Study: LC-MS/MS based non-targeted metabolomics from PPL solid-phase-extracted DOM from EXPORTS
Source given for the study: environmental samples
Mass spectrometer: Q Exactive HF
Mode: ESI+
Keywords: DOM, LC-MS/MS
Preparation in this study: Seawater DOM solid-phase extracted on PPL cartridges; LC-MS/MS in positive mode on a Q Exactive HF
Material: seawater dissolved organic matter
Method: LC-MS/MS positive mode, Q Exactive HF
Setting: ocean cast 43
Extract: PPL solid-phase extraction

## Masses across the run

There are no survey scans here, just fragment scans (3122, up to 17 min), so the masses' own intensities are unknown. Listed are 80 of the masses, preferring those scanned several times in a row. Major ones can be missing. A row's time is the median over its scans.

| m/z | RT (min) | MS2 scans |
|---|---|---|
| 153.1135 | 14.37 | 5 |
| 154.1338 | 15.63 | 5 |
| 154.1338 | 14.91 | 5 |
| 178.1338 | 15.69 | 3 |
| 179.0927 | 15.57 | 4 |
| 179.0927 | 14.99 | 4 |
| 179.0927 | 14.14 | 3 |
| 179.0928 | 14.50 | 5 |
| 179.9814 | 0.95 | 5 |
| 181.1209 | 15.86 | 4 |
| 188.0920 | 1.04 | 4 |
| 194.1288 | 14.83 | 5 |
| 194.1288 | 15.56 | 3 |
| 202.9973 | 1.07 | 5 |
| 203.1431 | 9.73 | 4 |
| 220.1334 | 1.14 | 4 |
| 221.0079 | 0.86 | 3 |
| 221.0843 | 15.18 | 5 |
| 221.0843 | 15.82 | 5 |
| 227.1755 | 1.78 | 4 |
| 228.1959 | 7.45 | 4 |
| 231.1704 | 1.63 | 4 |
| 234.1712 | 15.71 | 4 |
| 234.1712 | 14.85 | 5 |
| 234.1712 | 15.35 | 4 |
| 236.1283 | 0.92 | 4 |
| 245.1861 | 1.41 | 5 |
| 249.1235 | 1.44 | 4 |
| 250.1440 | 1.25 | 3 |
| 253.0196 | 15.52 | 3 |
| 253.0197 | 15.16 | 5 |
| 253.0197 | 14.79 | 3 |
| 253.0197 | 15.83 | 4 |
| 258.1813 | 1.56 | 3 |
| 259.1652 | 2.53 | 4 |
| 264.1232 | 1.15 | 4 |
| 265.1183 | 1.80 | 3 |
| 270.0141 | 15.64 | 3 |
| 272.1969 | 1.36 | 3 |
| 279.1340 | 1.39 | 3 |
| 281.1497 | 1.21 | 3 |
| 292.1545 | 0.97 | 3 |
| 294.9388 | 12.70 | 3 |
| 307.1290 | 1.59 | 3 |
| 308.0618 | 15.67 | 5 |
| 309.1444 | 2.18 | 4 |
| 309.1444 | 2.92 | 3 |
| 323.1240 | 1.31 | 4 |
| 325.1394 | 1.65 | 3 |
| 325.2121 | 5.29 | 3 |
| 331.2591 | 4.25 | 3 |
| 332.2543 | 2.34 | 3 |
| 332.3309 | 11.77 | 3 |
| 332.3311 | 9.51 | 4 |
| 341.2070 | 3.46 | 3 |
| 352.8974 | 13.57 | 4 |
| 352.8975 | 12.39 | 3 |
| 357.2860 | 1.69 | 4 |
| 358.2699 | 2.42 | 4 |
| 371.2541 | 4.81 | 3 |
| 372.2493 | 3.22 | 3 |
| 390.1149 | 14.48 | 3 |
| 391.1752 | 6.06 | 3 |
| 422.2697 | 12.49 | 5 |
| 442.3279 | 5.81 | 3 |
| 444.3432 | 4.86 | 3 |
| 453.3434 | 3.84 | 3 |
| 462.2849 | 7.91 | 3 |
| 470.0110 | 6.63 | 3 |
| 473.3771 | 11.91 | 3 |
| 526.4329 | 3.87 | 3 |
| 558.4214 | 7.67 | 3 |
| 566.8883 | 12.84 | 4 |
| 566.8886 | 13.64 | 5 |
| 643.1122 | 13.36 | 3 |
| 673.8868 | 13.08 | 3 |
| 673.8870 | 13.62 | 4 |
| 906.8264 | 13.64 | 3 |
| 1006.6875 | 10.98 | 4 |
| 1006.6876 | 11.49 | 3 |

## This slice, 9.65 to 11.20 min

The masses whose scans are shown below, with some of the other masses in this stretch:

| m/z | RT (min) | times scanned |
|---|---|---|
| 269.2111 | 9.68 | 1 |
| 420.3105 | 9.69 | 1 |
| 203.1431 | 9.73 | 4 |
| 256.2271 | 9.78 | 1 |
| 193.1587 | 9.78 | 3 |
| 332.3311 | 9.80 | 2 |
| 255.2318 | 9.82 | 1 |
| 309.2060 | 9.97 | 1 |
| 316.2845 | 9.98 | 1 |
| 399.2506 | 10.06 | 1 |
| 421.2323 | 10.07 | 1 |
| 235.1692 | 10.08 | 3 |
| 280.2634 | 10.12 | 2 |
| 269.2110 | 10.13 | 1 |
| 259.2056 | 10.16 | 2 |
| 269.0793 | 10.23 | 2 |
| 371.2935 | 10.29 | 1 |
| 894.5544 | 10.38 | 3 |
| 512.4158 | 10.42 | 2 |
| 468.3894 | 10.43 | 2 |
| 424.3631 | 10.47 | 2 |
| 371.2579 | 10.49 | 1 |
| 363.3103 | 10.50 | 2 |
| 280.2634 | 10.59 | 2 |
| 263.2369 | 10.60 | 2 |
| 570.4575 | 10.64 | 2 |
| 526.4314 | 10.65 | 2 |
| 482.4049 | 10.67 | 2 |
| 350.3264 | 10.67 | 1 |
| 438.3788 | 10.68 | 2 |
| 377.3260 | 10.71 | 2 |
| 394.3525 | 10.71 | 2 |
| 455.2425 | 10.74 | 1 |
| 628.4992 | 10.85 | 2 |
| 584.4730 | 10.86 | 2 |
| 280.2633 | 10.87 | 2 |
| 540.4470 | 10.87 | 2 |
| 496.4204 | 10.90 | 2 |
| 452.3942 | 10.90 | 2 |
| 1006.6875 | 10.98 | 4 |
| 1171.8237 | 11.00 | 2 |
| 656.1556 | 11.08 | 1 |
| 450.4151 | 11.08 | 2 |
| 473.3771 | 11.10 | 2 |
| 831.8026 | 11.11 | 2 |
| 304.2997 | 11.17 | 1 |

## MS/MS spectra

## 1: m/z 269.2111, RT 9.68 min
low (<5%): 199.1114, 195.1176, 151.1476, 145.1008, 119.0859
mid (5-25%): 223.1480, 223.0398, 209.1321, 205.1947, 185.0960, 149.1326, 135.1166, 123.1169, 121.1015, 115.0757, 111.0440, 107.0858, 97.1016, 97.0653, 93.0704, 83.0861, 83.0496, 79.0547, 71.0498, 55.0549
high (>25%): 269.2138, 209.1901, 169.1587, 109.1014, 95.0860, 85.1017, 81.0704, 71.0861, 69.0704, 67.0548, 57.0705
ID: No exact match. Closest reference: MG 12:0 ([M+H-H2O]+ 257.2111), shifted by +12.0000 (+C). That gives C16H29O3+. The formula is firmer than the structure.
Peak assignments:
- 269.2138 = C16H29O3+ precursor
- 145.1008 = C11H13+
- 135.1166 = C10H15+
- 123.1169 = C9H15+
- 121.1015 = C9H13+
- 119.0859 = C9H11+
- 115.0757 = C6H11O2+
- 109.1014 = C8H13+
- 107.0858 = C8H11+
- 97.1016 = C7H13+
- 97.0653 = C6H9O+
- 95.0860 = C7H11+
- 93.0704 = C7H9+
- 85.1017 = C6H13+
- 83.0861 = C6H11+
- 83.0496 = C5H7O+
- 81.0704 = C6H9+
- 79.0547 = C6H7+
- 71.0861 = C5H11+
- 71.0498 = C4H7O+
- 69.0704 = C5H9+
- 67.0548 = C5H7+
- 57.0705 = C4H9+
- 55.0549 = C4H7+

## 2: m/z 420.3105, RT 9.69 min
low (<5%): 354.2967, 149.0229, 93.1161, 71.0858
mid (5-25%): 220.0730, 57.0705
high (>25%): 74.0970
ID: The ion is C25H42NO4+. (p = 0.98).
Peak assignments:
- 220.0730 = C12H12O4+•
- 74.0970 = C4H12N+
- 57.0705 = C4H9+

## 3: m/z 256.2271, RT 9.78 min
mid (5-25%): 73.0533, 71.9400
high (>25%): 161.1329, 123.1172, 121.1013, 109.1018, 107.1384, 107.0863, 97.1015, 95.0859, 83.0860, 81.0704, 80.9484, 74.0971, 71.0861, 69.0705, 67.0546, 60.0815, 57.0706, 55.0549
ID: The ion is C15H30NO2+. (p = 1.00).
Peak assignments:
- 161.1329 = C12H17+
- 123.1172 = C9H15+
- 121.1013 = C9H13+
- 109.1018 = C8H13+
- 107.0863 = C8H11+
- 97.1015 = C7H13+
- 95.0859 = C7H11+
- 83.0860 = C6H11+
- 81.0704 = C6H9+
- 71.0861 = C5H11+
- 69.0705 = C5H9+
- 67.0546 = C5H7+
- 57.0706 = C4H9+
- 55.0549 = C4H7+

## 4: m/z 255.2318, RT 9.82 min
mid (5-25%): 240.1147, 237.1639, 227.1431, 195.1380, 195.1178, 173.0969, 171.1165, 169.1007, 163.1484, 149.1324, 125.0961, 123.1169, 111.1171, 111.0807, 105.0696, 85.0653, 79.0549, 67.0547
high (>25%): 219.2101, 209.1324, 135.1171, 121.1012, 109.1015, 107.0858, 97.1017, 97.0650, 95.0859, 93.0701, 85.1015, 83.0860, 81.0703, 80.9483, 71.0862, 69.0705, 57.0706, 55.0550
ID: The ion is C16H31O2+. (p = 1.00).
Peak assignments:
- 135.1171 = C10H15+
- 125.0961 = C8H13O+
- 123.1169 = C9H15+
- 121.1012 = C9H13+
- 111.1171 = C8H15+
- 111.0807 = C7H11O+
- 109.1015 = C8H13+
- 107.0858 = C8H11+
- 105.0696 = C8H9+
- 97.1017 = C7H13+
- 97.0650 = C6H9O+
- 95.0859 = C7H11+
- 93.0701 = C7H9+
- 85.1015 = C6H13+
- 85.0653 = C5H9O+
- 83.0860 = C6H11+
- 81.0703 = C6H9+
- 79.0549 = C6H7+
- 71.0862 = C5H11+
- 69.0705 = C5H9+
- 67.0547 = C5H7+
- 57.0706 = C4H9+
- 55.0550 = C4H7+

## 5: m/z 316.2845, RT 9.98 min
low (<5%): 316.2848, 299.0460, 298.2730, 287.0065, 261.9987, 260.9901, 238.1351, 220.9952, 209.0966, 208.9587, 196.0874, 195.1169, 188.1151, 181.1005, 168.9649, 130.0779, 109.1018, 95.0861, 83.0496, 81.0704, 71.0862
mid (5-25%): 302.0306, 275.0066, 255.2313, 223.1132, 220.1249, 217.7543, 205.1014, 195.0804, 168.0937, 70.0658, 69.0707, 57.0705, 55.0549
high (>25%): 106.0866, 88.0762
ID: Likely formula C18H37NO3 ([M+H]+, ion C18H38NO3+). (p = 0.99). Class: Fatty Acyls.
Peak assignments:
- 316.2848 = C18H38NO3+ precursor
- 106.0866 = C4H12NO2+
- 88.0762 = C4H10NO+
- 83.0496 = C5H7O+
- 70.0658 = C4H8N+
- 69.0707 = C5H9+
- 57.0705 = C4H9+
- 55.0549 = C4H7+

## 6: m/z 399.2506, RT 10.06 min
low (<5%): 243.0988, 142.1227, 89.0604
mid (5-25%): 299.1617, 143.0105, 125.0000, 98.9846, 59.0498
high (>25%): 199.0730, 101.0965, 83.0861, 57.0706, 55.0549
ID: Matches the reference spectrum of Tri(butoxyethyl)phosphate. Formula C18H39O7P, ion [M+H]+, structure CCCCOCCOP(=O)(OCCOCCCC)OCCOCCCC. Compound class: Organic phosphoric acids and derivatives.
Peak assignments:
- 199.0730 = C6H16O5P+
- 143.0105 = C2H8O5P+
- 125.0000 = C2H6O4P+
- 101.0965 = C6H13O+
- 98.9846 = H4O4P+
- 89.0604 = C4H9O2+
- 83.0861 = C6H11+
- 59.0498 = C3H7O+
- 57.0706 = C4H9+
- 55.0549 = C4H7+

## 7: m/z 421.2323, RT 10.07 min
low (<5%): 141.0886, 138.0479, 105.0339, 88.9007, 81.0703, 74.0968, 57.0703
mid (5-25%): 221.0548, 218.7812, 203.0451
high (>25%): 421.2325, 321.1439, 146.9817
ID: Appears at about the same time as scan 6, and together they fit one molecule, C18H39O7P, as [M+H]+ there and [M+Na]+ here. That would make the ion C18H39NaO7P+.
Structure candidates for C18H39O7P [M+Na]+, most likely first:
- Tri(butoxyethyl)phosphate, CCCCOCCOP(=O)(OCCOCCCC)OCCOCCCC (17%)
- none of these (83%)
Peak assignments:
- 421.2325 = C18H39NaO7P+ precursor
- 321.1439 = C12H27NaO6P+
- 221.0548 = C6H15NaO5P+
- 203.0451 = C6H13NaO4P+
- 146.9817 = C2H5NaO4P+
- 141.0886 = C6H14NaO2+
- 105.0339 = C7H5O+
- 81.0703 = C6H9+
- 57.0703 = C4H9+

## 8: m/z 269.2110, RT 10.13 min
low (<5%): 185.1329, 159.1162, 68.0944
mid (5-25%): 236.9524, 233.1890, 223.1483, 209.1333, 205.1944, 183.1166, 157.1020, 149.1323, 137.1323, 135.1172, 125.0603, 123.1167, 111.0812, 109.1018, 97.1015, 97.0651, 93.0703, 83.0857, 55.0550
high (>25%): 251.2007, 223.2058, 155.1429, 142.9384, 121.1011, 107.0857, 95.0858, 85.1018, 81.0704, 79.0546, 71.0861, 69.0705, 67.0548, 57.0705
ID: Level 3: related to the [M+H-H2O]+ ion of 8-hydroxy-8-(3-octyloxiran-2-yl)octanoic acid, CCCCCCCCC1OC1C(O)CCCCCCC(=O)O, with -C2H4 (-28.0313 Da). Ion formula C16H29O3+. Treat the relationship as a lead only.
Peak assignments:
- 251.2007 = C16H27O2+ (H2O lost)
- 223.2058 = C15H27O+ (CH2O2 lost)
- 155.1429 = C10H19O+
- 149.1323 = C11H17+
- 137.1323 = C10H17+
- 135.1172 = C10H15+
- 123.1167 = C9H15+
- 121.1011 = C9H13+
- 111.0812 = C7H11O+
- 109.1018 = C8H13+
- 107.0857 = C8H11+
- 97.1015 = C7H13+
- 97.0651 = C6H9O+
- 95.0858 = C7H11+
- 93.0703 = C7H9+
- 85.1018 = C6H13+
- 83.0857 = C6H11+
- 81.0704 = C6H9+
- 79.0546 = C6H7+
- 71.0861 = C5H11+
- 69.0705 = C5H9+
- 67.0548 = C5H7+
- 57.0705 = C4H9+
- 55.0550 = C4H7+

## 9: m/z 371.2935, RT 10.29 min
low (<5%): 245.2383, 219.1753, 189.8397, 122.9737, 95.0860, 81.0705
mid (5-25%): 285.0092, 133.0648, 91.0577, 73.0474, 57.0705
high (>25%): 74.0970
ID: Fragments with one fitting formula: 133.0648 C9H9O+, 74.0970 C4H12N+, 57.0705 C4H9+. No confident formula. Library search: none.

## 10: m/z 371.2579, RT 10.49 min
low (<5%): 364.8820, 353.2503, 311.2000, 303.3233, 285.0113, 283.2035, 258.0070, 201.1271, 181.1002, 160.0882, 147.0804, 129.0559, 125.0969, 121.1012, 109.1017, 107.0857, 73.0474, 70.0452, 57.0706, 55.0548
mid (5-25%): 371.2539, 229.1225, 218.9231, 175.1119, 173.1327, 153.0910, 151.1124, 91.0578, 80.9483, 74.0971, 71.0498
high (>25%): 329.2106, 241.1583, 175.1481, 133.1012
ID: The ion is C24H35O3+. (p = 0.95).
Peak assignments:
- 229.1225 = C15H17O2+
- 201.1271 = C14H17O+
- 175.1481 = C13H19+
- 175.1119 = C12H15O+
- 173.1327 = C13H17+
- 153.0910 = C9H13O2+
- 151.1124 = C10H15O+
- 133.1012 = C10H13+
- 71.0498 = C4H7O+
- 57.0706 = C4H9+

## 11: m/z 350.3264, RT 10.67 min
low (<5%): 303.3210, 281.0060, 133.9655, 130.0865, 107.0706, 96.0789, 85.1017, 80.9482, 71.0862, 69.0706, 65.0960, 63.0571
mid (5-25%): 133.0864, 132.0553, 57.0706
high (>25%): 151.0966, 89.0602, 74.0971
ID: The ion is C19H44NO4+. (p = 0.93). Class: Organooxygen compounds.
Peak assignments:
- 151.0966 = C6H15O4+
- 85.1017 = C6H13+
- 71.0862 = C5H11+
- 57.0706 = C4H9+

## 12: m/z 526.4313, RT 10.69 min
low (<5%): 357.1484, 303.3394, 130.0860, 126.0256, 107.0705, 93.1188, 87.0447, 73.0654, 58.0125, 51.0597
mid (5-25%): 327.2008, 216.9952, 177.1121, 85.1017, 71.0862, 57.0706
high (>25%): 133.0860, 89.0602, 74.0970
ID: The ion is C27H60NO8+. (p = 1.00).
Peak assignments:
- 85.1017 = C6H13+
- 73.0654 = C4H9O+
- 71.0862 = C5H11+
- 57.0706 = C4H9+

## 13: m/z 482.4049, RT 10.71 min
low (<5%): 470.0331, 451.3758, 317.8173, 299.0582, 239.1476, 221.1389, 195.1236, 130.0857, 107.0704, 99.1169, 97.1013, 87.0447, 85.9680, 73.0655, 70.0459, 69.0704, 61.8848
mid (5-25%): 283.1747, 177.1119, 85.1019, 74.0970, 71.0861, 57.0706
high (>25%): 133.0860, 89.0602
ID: Likely formula C25H52O7 ([M+NH4]+, ion C25H56NO7+). (p = 0.97). Class: Organooxygen compounds.
Peak assignments:
- 85.1019 = C6H13+
- 73.0655 = C4H9O+
- 71.0861 = C5H11+
- 57.0706 = C4H9+

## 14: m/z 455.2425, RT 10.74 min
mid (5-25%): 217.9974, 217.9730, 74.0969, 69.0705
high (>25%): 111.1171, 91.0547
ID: The ion is C27H35O6+. (p = 0.93). Class: Benzene and substituted derivatives.
Peak assignments:
- 111.1171 = C8H15+
- 91.0547 = C7H7+
- 69.0705 = C5H9+

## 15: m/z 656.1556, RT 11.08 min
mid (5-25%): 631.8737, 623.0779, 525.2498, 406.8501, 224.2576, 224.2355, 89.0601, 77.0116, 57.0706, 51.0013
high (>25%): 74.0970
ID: Fragments with one fitting formula: 89.0601 C4H9O2+, 74.0970 C4H12N+. No confident formula. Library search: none.

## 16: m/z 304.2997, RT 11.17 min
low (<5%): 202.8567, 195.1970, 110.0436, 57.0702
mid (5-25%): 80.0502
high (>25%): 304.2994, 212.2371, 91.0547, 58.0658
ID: Benzododecinium, CCCCCCCCCCCC[N+](C)(C)Cc1ccccc1 or a close isomer (C21H38N, [M]+). (p = 0.96). Class: Benzene and substituted derivatives.
Peak assignments:
- 304.2994 = C21H38N+ precursor
- 212.2371 = C14H30N+ (C7H8 lost)
- 91.0547 = C7H7+
- 80.0502 = C5H6N+
- 58.0658 = C3H8N+

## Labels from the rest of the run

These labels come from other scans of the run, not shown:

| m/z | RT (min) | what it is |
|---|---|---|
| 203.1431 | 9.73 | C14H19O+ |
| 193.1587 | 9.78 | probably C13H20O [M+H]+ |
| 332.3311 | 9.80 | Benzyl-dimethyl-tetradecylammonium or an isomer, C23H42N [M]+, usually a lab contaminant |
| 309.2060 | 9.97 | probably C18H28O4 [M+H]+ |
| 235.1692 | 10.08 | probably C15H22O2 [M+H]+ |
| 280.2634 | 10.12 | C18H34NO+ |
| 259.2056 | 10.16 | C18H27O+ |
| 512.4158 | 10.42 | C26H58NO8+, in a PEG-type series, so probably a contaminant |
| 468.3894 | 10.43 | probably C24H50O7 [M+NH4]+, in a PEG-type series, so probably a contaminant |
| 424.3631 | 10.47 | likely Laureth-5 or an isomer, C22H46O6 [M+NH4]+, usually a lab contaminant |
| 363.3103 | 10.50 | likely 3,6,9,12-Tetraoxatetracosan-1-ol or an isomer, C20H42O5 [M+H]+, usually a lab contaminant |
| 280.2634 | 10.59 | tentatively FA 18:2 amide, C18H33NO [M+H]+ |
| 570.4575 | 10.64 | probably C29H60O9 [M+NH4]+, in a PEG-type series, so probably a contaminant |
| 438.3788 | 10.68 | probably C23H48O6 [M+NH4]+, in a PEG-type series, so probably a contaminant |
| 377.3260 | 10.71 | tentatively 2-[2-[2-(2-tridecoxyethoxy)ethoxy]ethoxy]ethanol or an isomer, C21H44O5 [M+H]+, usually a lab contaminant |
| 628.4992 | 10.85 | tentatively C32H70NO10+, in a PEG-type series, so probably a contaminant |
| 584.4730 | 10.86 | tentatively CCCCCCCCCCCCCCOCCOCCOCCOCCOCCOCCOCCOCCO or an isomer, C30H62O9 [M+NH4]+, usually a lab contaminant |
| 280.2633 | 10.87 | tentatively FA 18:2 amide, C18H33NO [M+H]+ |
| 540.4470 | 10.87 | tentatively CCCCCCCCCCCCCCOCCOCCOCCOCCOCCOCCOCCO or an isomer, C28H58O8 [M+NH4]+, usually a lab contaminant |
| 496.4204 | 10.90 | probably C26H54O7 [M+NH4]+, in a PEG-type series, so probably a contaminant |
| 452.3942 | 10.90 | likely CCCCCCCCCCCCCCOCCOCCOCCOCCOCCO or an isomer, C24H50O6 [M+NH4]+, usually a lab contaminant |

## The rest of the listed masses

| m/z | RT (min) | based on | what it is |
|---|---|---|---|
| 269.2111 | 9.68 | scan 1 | C16H29O3+ |
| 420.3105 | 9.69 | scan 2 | C25H42NO4+ |
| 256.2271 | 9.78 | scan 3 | C15H30NO2+ |
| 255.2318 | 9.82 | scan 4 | C16H31O2+ |
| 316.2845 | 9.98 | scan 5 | probably C18H37NO3 [M+H]+ |
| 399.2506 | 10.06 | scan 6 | putatively Tri(butoxyethyl)phosphate, C18H39O7P [M+H]+, usually a lab contaminant |
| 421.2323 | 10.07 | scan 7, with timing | probably [M+Na]+ of the molecule that gives 399.2506 (putatively Tri(butoxyethyl)phosphate), usually a lab contaminant |
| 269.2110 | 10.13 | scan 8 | C16H29O3+ |
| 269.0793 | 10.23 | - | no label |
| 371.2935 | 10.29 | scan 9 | no label |
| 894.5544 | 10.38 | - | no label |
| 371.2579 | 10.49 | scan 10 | C24H35O3+ |
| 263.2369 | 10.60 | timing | probably [M+H-NH3]+ of the molecule that gives 280.2634 (tentatively FA 18:2 amide) |
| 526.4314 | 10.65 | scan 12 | C27H60NO8+, in a PEG-type series, so probably a contaminant |
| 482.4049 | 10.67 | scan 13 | probably C25H52O7 [M+NH4]+, in a PEG-type series, so probably a contaminant |
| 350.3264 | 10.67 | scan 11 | C19H44NO4+ |
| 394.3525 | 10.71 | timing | probably [M+NH4]+ of the molecule that gives 377.3260 (C21H44O5), usually a lab contaminant |
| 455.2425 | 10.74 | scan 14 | C27H35O6+ |
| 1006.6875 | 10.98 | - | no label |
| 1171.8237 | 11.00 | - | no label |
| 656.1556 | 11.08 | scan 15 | no label |
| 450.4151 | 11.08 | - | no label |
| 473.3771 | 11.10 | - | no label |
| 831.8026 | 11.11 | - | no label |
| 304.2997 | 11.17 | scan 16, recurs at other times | Benzododecinium or an isomer, C21H38N [M]+, usually a lab contaminant (perhaps background, or a peak's tail) |

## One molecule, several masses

- At 10.06 min, 2 masses probably come from one molecule, putatively Tri(butoxyethyl)phosphate (C18H39O7P), usually a lab contaminant: 399.2506 [M+H]+ and 421.2323 [M+Na]+.
- At 10.59 min, 2 masses probably come from one molecule, tentatively FA 18:2 amide (C18H33NO): 280.2634 [M+H]+ and 263.2369 [M+H-NH3]+.
- At 10.71 min, 2 masses probably come from one molecule, tentatively 2-[2-[2-(2-tridecoxyethoxy)ethoxy]ethoxy]ethanol or an isomer (C21H44O5), usually a lab contaminant: 377.3260 [M+H]+ and 394.3525 [M+NH4]+.